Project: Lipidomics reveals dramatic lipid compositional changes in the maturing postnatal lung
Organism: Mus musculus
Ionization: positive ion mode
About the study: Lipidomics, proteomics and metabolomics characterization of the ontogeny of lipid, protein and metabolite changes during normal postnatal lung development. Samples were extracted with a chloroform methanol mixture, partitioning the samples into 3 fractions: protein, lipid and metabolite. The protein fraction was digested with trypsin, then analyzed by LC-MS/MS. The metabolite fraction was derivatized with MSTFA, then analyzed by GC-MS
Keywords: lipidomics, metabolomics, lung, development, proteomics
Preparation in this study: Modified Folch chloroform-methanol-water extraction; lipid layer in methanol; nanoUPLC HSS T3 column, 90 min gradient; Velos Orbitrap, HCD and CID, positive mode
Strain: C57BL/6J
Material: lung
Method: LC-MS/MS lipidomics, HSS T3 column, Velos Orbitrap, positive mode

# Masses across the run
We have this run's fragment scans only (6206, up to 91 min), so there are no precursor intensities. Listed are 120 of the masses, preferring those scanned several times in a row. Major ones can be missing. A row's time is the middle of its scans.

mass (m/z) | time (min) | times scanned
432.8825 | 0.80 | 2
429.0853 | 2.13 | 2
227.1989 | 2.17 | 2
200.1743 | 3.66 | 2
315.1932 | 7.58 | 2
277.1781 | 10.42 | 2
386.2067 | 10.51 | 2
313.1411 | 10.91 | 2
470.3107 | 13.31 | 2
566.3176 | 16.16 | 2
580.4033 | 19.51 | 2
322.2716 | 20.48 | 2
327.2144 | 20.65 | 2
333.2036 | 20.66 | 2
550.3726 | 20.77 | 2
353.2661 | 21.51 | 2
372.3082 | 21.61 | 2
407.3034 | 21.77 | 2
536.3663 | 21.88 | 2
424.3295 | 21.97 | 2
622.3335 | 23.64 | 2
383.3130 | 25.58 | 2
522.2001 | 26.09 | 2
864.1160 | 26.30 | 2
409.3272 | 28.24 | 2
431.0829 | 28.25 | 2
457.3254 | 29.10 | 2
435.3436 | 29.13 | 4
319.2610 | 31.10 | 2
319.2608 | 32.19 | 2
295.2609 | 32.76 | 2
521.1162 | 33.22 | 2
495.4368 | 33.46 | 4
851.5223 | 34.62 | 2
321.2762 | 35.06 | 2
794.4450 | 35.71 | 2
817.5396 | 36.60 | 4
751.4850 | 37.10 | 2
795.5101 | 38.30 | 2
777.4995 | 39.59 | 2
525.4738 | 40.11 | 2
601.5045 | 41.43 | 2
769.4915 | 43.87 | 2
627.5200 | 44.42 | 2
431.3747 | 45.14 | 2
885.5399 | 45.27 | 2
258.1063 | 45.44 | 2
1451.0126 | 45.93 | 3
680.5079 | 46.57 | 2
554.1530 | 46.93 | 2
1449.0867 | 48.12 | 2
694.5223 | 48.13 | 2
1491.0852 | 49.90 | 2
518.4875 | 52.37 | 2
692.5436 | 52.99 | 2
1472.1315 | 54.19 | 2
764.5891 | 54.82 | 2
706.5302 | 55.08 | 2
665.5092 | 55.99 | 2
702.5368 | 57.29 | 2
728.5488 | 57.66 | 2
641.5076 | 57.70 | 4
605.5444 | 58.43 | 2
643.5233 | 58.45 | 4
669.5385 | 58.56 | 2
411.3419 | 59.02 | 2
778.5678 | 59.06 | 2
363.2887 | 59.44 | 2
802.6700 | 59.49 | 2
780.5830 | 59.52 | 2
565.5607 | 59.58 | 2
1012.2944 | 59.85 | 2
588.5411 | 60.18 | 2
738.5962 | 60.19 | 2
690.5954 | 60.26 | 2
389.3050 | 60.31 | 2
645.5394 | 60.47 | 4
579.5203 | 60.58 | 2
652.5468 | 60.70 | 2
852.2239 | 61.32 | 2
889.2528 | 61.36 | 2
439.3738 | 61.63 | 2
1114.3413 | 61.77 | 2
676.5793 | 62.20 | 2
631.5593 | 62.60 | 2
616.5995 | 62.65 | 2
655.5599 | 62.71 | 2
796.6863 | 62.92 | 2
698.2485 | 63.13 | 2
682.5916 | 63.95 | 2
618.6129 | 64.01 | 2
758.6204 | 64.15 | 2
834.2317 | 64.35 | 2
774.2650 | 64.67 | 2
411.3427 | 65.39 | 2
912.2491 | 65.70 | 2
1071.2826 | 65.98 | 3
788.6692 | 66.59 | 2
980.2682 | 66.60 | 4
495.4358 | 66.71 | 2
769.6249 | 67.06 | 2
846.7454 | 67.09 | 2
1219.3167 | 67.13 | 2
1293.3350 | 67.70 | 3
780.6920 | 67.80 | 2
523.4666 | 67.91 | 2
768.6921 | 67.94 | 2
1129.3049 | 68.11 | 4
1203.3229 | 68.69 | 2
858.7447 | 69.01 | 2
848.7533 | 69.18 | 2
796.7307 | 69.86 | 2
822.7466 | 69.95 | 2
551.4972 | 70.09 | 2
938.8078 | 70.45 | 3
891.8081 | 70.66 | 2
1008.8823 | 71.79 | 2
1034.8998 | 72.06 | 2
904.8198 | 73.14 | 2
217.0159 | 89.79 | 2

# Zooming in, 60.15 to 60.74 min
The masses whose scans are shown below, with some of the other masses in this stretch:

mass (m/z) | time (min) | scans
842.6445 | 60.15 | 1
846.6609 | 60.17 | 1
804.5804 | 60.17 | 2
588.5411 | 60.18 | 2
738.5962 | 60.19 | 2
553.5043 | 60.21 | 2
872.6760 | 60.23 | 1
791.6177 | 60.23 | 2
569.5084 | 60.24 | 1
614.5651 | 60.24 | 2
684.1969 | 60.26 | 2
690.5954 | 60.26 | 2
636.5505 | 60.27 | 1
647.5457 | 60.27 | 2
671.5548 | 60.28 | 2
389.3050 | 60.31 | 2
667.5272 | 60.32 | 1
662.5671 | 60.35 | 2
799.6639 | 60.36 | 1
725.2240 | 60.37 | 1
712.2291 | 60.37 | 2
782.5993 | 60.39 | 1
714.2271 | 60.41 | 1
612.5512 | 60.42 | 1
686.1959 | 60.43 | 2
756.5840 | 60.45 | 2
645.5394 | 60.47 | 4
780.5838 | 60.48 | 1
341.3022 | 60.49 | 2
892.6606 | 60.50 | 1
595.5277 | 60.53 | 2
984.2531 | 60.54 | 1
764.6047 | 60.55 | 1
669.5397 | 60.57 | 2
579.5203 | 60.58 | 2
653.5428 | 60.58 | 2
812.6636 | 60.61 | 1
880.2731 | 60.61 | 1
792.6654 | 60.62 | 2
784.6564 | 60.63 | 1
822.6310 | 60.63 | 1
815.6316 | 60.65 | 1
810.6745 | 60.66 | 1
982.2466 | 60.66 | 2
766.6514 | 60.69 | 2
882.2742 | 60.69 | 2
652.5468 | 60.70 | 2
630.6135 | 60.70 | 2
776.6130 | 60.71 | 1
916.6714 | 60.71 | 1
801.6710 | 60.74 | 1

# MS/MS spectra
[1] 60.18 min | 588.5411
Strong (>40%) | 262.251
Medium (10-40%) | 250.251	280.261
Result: Ion formula probably C35H72NO5+. What was isolated is the M+2 isotope of that ion.

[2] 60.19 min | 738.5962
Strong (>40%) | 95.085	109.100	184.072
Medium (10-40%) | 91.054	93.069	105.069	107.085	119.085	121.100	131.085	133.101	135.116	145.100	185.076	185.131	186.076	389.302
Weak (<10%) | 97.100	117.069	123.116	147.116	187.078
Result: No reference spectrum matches. Formula: undetermined. Small ions: 147.116 C11H15+, 145.100 C11H13+, 135.116 C10H15+, 133.101 C10H13+, 131.085 C10H11+, 123.116 C9H15+, 121.100 C9H13+, 119.085 C9H11+, 117.069 C9H9+, 109.100 C8H13+, 107.085 C8H11+, 105.069 C8H9+, 97.100 C7H13+, 95.085 C7H11+, 93.069 C7H9+, 91.054 C7H7+.

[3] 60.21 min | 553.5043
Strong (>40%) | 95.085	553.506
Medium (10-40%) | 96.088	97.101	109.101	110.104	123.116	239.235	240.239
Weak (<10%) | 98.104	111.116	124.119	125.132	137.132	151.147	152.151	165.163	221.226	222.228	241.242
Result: Ion formula probably C35H67O4+. What was isolated is the M+2 isotope of that ion.

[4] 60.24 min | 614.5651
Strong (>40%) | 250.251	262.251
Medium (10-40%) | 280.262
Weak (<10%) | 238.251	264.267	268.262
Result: Tentatively the lipid Cer 37:0;O4 (C37H75NO5, [M+H]+). A better scan would help confirm this.
Annotated peaks: m/z 238.251 C16H32N+; m/z 250.251 C17H32N+; m/z 262.251 C18H32N+; m/z 264.267 C18H34N+; m/z 268.262 C17H34NO+; m/z 280.262 C18H34NO+

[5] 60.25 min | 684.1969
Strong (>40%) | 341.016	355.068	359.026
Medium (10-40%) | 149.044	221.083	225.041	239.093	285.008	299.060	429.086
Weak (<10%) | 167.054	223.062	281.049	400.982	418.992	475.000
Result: Reads as siloxane background ion.

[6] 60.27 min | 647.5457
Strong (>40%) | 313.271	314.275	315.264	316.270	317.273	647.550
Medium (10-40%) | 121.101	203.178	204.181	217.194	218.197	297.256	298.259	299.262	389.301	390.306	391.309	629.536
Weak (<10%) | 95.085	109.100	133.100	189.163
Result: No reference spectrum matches. Formula: undetermined. Losses from the precursor: H2O to 629.536. Small ions: 133.100 C10H13+, 121.101 C9H13+, 109.100 C8H13+, 95.085 C7H11+.

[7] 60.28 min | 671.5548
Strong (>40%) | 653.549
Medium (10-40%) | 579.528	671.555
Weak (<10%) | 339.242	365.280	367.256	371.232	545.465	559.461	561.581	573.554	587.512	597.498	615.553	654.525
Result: Ion formula probably C43H75O5+.
Annotated peaks: m/z 365.280 C26H37O+; m/z 573.554 C39H73O2+ loss of C4H2O3; m/z 579.528 C37H71O4+ loss of C6H4O; m/z 587.512 C42H67O+; m/z 653.549 C43H73O4+ loss of H2O; m/z 671.555 C43H75O5+ precursor

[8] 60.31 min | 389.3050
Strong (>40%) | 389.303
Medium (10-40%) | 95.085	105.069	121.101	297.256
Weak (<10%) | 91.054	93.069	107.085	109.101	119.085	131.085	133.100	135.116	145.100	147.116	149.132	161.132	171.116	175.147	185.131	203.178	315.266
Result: Ion formula C25H41O3+; adduct and structure open.
Annotated peaks: m/z 91.054 C7H7+; m/z 93.069 C7H9+; m/z 95.085 C7H11+; m/z 105.069 C8H9+; m/z 107.085 C8H11+; m/z 109.101 C8H13+; m/z 119.085 C9H11+; m/z 121.101 C9H13+; m/z 131.085 C10H11+; m/z 133.100 C10H13+; m/z 135.116 C10H15+; m/z 145.100 C11H13+; m/z 147.116 C11H15+; m/z 149.132 C11H17+; m/z 161.132 C12H17+; m/z 171.116 C13H15+; m/z 175.147 C13H19+; m/z 185.131 C14H17+; m/z 203.178 C15H23+; m/z 297.256 C22H33+ loss of C3H8O3; m/z 315.266 C22H35O+ loss of C3H6O2; m/z 389.303 C25H41O3+ precursor

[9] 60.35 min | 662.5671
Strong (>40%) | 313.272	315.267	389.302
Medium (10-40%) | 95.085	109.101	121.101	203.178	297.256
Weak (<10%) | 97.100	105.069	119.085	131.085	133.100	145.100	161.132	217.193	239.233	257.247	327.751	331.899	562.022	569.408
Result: Ion formula probably C41H76NO5+.
Annotated peaks: m/z 95.085 C7H11+; m/z 97.100 C7H13+; m/z 105.069 C8H9+; m/z 109.101 C8H13+; m/z 119.085 C9H11+; m/z 121.101 C9H13+; m/z 131.085 C10H11+; m/z 133.100 C10H13+; m/z 145.100 C11H13+; m/z 161.132 C12H17+; m/z 203.178 C15H23+; m/z 217.193 C16H25+; m/z 257.247 C16H33O2+; m/z 297.256 C22H33+; m/z 313.272 C19H37O3+; m/z 315.267 C22H35O+; m/z 389.302 C25H41O3+

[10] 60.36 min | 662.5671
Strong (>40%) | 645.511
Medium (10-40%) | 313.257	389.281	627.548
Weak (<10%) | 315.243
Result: Ion formula C41H76NO5+; adduct and structure open. A better scan would help confirm this. Much of the strong signal is not assigned to this ion.

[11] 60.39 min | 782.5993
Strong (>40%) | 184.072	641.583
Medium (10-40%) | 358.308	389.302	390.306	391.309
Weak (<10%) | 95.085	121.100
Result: Ion formula C45H85NO7P+; adduct and structure open. Class: Glycerophospholipids.
Annotated peaks: m/z 95.085 C7H11+; m/z 121.100 C9H13+; m/z 184.072 C5H15NO4P+; m/z 358.308 C24H40NO+; m/z 389.302 C25H41O3+; m/z 641.583 C43H77O3+

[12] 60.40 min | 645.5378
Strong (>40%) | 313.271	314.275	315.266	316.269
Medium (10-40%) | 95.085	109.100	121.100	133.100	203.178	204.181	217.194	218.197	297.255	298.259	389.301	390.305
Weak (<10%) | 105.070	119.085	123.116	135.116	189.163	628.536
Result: Ion formula C41H73O5+; adduct and structure open. Class: Glycerolipids.
Annotated peaks: m/z 95.085 C7H11+; m/z 105.070 C8H9+; m/z 109.100 C8H13+; m/z 119.085 C9H11+; m/z 121.100 C9H13+; m/z 123.116 C9H15+; m/z 133.100 C10H13+; m/z 135.116 C10H15+; m/z 189.163 C14H21+; m/z 203.178 C15H23+; m/z 217.194 C16H25+; m/z 297.255 C22H33+; m/z 313.271 C19H37O3+; m/z 315.266 C22H35O+; m/z 389.301 C25H41O3+

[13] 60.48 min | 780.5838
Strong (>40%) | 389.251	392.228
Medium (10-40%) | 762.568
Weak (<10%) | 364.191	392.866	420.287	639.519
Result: Ion formula probably C45H83NO7P+. A better scan would help confirm this.
Annotated peaks: m/z 420.287 C28H38NO2+

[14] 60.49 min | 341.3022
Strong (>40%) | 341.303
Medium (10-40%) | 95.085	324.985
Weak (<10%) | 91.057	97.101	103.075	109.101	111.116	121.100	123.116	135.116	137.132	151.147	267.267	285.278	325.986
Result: Ion formula C21H41O3+; adduct and structure open. Class: Glycerolipids.
Annotated peaks: m/z 95.085 C7H11+; m/z 97.101 C7H13+; m/z 103.075 C5H11O2+; m/z 109.101 C8H13+; m/z 111.116 C8H15+; m/z 121.100 C9H13+; m/z 123.116 C9H15+; m/z 135.116 C10H15+; m/z 137.132 C10H17+; m/z 151.147 C11H19+; m/z 267.267 C18H35O+ loss of C3H6O2; m/z 285.278 C18H37O2+ loss of C3H4O; m/z 341.303 C21H41O3+ precursor

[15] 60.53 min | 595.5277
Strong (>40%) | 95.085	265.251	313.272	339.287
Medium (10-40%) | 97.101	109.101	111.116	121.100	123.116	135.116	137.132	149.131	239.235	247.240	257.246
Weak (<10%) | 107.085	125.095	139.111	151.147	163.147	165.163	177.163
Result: Likely formula C37H70O5 ([M+H]+, ion C37H71O5+). Class: Glycerolipids.
Annotated peaks: m/z 95.085 C7H11+; m/z 97.101 C7H13+; m/z 107.085 C8H11+; m/z 109.101 C8H13+; m/z 111.116 C8H15+; m/z 121.100 C9H13+; m/z 123.116 C9H15+; m/z 125.095 C8H13O+; m/z 135.116 C10H15+; m/z 137.132 C10H17+; m/z 139.111 C9H15O+; m/z 149.131 C11H17+; m/z 151.147 C11H19+; m/z 163.147 C12H19+; m/z 165.163 C12H21+; m/z 177.163 C13H21+; m/z 239.235 C16H31O+; m/z 247.240 C18H31+; m/z 257.246 C16H33O2+; m/z 265.251 C18H33O+; m/z 313.272 C19H37O3+; m/z 339.287 C21H39O3+

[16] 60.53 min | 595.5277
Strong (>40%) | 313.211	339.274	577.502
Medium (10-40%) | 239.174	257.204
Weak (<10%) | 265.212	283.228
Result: Ion formula C37H71O5+; adduct and structure open. A better scan would help confirm this. Much of the strong signal is not assigned to this ion.

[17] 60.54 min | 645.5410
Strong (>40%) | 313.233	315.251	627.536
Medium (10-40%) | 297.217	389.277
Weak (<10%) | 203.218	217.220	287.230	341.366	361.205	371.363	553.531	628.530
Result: Ion formula probably C41H73O5+.

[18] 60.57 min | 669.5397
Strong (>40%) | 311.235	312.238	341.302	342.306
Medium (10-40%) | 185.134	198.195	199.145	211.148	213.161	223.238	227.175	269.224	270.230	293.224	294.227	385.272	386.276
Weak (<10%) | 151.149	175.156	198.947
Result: Ion formula probably C43H73O5+.

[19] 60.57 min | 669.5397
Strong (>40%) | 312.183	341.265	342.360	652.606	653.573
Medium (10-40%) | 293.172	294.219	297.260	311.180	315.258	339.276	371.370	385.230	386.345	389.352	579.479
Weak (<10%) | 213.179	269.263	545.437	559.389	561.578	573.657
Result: Ion formula C43H73O5+; adduct and structure open. A better scan would help confirm this. Much of the strong signal is not assigned to this ion.

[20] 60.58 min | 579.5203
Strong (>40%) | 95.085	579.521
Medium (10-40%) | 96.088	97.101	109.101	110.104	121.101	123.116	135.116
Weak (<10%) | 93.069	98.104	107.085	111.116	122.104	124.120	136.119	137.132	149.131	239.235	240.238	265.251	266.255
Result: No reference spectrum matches. Formula: undetermined. Small ions: 149.131 C11H17+, 137.132 C10H17+, 135.116 C10H15+, 123.116 C9H15+, 121.101 C9H13+, 111.116 C8H15+, 109.101 C8H13+, 107.085 C8H11+, 97.101 C7H13+, 95.085 C7H11+, 93.069 C7H9+.

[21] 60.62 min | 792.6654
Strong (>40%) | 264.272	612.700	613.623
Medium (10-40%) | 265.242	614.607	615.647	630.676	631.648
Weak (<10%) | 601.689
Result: Likely formula C48H91NO8 ([M+H-H2O]+, ion C48H90NO7+).

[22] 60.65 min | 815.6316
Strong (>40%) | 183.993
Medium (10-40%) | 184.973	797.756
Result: Ion formula probably C48H88NaO8+. This ion alone may not settle the call. Much of the strong signal is not assigned to this ion.

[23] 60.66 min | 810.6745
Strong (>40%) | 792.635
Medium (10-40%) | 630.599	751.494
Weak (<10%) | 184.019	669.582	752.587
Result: Ion formula probably C48H92NO8+. Much of the strong signal is not assigned to this ion.

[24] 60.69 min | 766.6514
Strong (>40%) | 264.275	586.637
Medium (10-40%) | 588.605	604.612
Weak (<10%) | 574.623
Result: Likely formula C46H89NO8 ([M+H-H2O]+, ion C46H88NO7+). A better scan would help confirm this.
Annotated peaks: m/z 574.623 C40H80N+; m/z 588.605 C40H78NO+

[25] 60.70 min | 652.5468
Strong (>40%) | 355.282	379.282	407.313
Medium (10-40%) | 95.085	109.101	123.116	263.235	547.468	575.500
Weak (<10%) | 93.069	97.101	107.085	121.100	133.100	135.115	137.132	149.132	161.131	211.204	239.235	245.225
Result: Ion formula probably C39H74NO6+.
Annotated peaks: m/z 93.069 C7H9+; m/z 95.085 C7H11+; m/z 97.101 C7H13+; m/z 107.085 C8H11+; m/z 109.101 C8H13+; m/z 121.100 C9H13+; m/z 123.116 C9H15+; m/z 133.100 C10H13+; m/z 135.115 C10H15+; m/z 137.132 C10H17+; m/z 149.132 C11H17+; m/z 161.131 C12H17+; m/z 211.204 C14H27O+; m/z 239.235 C16H31O+; m/z 245.225 C18H29+; m/z 263.235 C18H31O+; m/z 355.282 C21H39O4+; m/z 379.282 C23H39O4+; m/z 407.313 C25H43O4+; m/z 547.468 C35H63O4+; m/z 575.500 C37H67O4+ loss of C2H7NO2

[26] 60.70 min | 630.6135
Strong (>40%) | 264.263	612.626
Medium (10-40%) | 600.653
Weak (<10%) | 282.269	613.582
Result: Ion formula probably C42H80NO2+. Much of the strong signal is not assigned to this ion.

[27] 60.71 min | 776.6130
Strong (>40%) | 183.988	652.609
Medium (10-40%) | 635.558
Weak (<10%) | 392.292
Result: Ion formula probably C43H87NO8P+. A better scan would help confirm this.

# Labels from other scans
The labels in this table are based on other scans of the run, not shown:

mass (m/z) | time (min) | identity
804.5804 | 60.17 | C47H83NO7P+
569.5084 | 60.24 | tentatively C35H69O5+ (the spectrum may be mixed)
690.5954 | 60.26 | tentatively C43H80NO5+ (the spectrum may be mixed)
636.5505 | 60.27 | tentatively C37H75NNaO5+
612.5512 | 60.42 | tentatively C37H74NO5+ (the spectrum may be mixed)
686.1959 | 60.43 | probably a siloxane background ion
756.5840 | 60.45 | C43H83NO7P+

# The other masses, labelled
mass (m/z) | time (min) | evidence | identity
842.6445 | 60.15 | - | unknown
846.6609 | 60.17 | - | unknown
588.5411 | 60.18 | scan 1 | perhaps an isotope peak of C35H72NO5+
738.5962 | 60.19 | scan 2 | unknown
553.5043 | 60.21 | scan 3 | perhaps an isotope peak of C35H67O4+
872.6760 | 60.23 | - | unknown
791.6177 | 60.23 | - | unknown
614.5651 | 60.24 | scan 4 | tentatively Cer 37:0;O4, C37H75NO5 [M+H]+
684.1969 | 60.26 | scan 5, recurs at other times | probably a siloxane background ion (perhaps background, or a peak's tail)
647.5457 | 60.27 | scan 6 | unknown
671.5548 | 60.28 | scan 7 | tentatively C43H75O5+
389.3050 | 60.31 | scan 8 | C25H41O3+
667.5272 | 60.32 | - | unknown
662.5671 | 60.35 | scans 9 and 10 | tentatively C41H76NO5+
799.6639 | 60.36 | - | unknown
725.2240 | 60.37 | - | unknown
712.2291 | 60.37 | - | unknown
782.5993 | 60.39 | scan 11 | C45H85NO7P+
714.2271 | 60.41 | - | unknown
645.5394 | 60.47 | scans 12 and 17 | C41H73O5+
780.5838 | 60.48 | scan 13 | tentatively C45H83NO7P+
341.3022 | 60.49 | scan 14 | C21H41O3+
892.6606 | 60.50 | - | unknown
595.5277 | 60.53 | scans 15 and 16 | probably C37H70O5 [M+H]+
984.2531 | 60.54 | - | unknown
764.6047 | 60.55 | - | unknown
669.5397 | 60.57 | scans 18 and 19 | tentatively C43H73O5+
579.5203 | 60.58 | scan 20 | unknown
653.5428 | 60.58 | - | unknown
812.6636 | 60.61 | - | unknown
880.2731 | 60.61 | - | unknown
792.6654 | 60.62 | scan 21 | probably C48H91NO8 [M+H-H2O]+
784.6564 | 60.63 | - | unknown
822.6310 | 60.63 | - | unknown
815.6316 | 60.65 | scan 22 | tentatively C48H88NaO8+ (the spectrum may be mixed)
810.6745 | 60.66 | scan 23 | tentatively C48H92NO8+ (the spectrum may be mixed)
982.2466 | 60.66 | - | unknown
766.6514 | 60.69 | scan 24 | probably C46H89NO8 [M+H-H2O]+
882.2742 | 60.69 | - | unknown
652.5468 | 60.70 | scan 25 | tentatively C39H74NO6+
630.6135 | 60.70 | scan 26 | tentatively C42H80NO2+ (the spectrum may be mixed)
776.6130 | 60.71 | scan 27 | tentatively C43H87NO8P+
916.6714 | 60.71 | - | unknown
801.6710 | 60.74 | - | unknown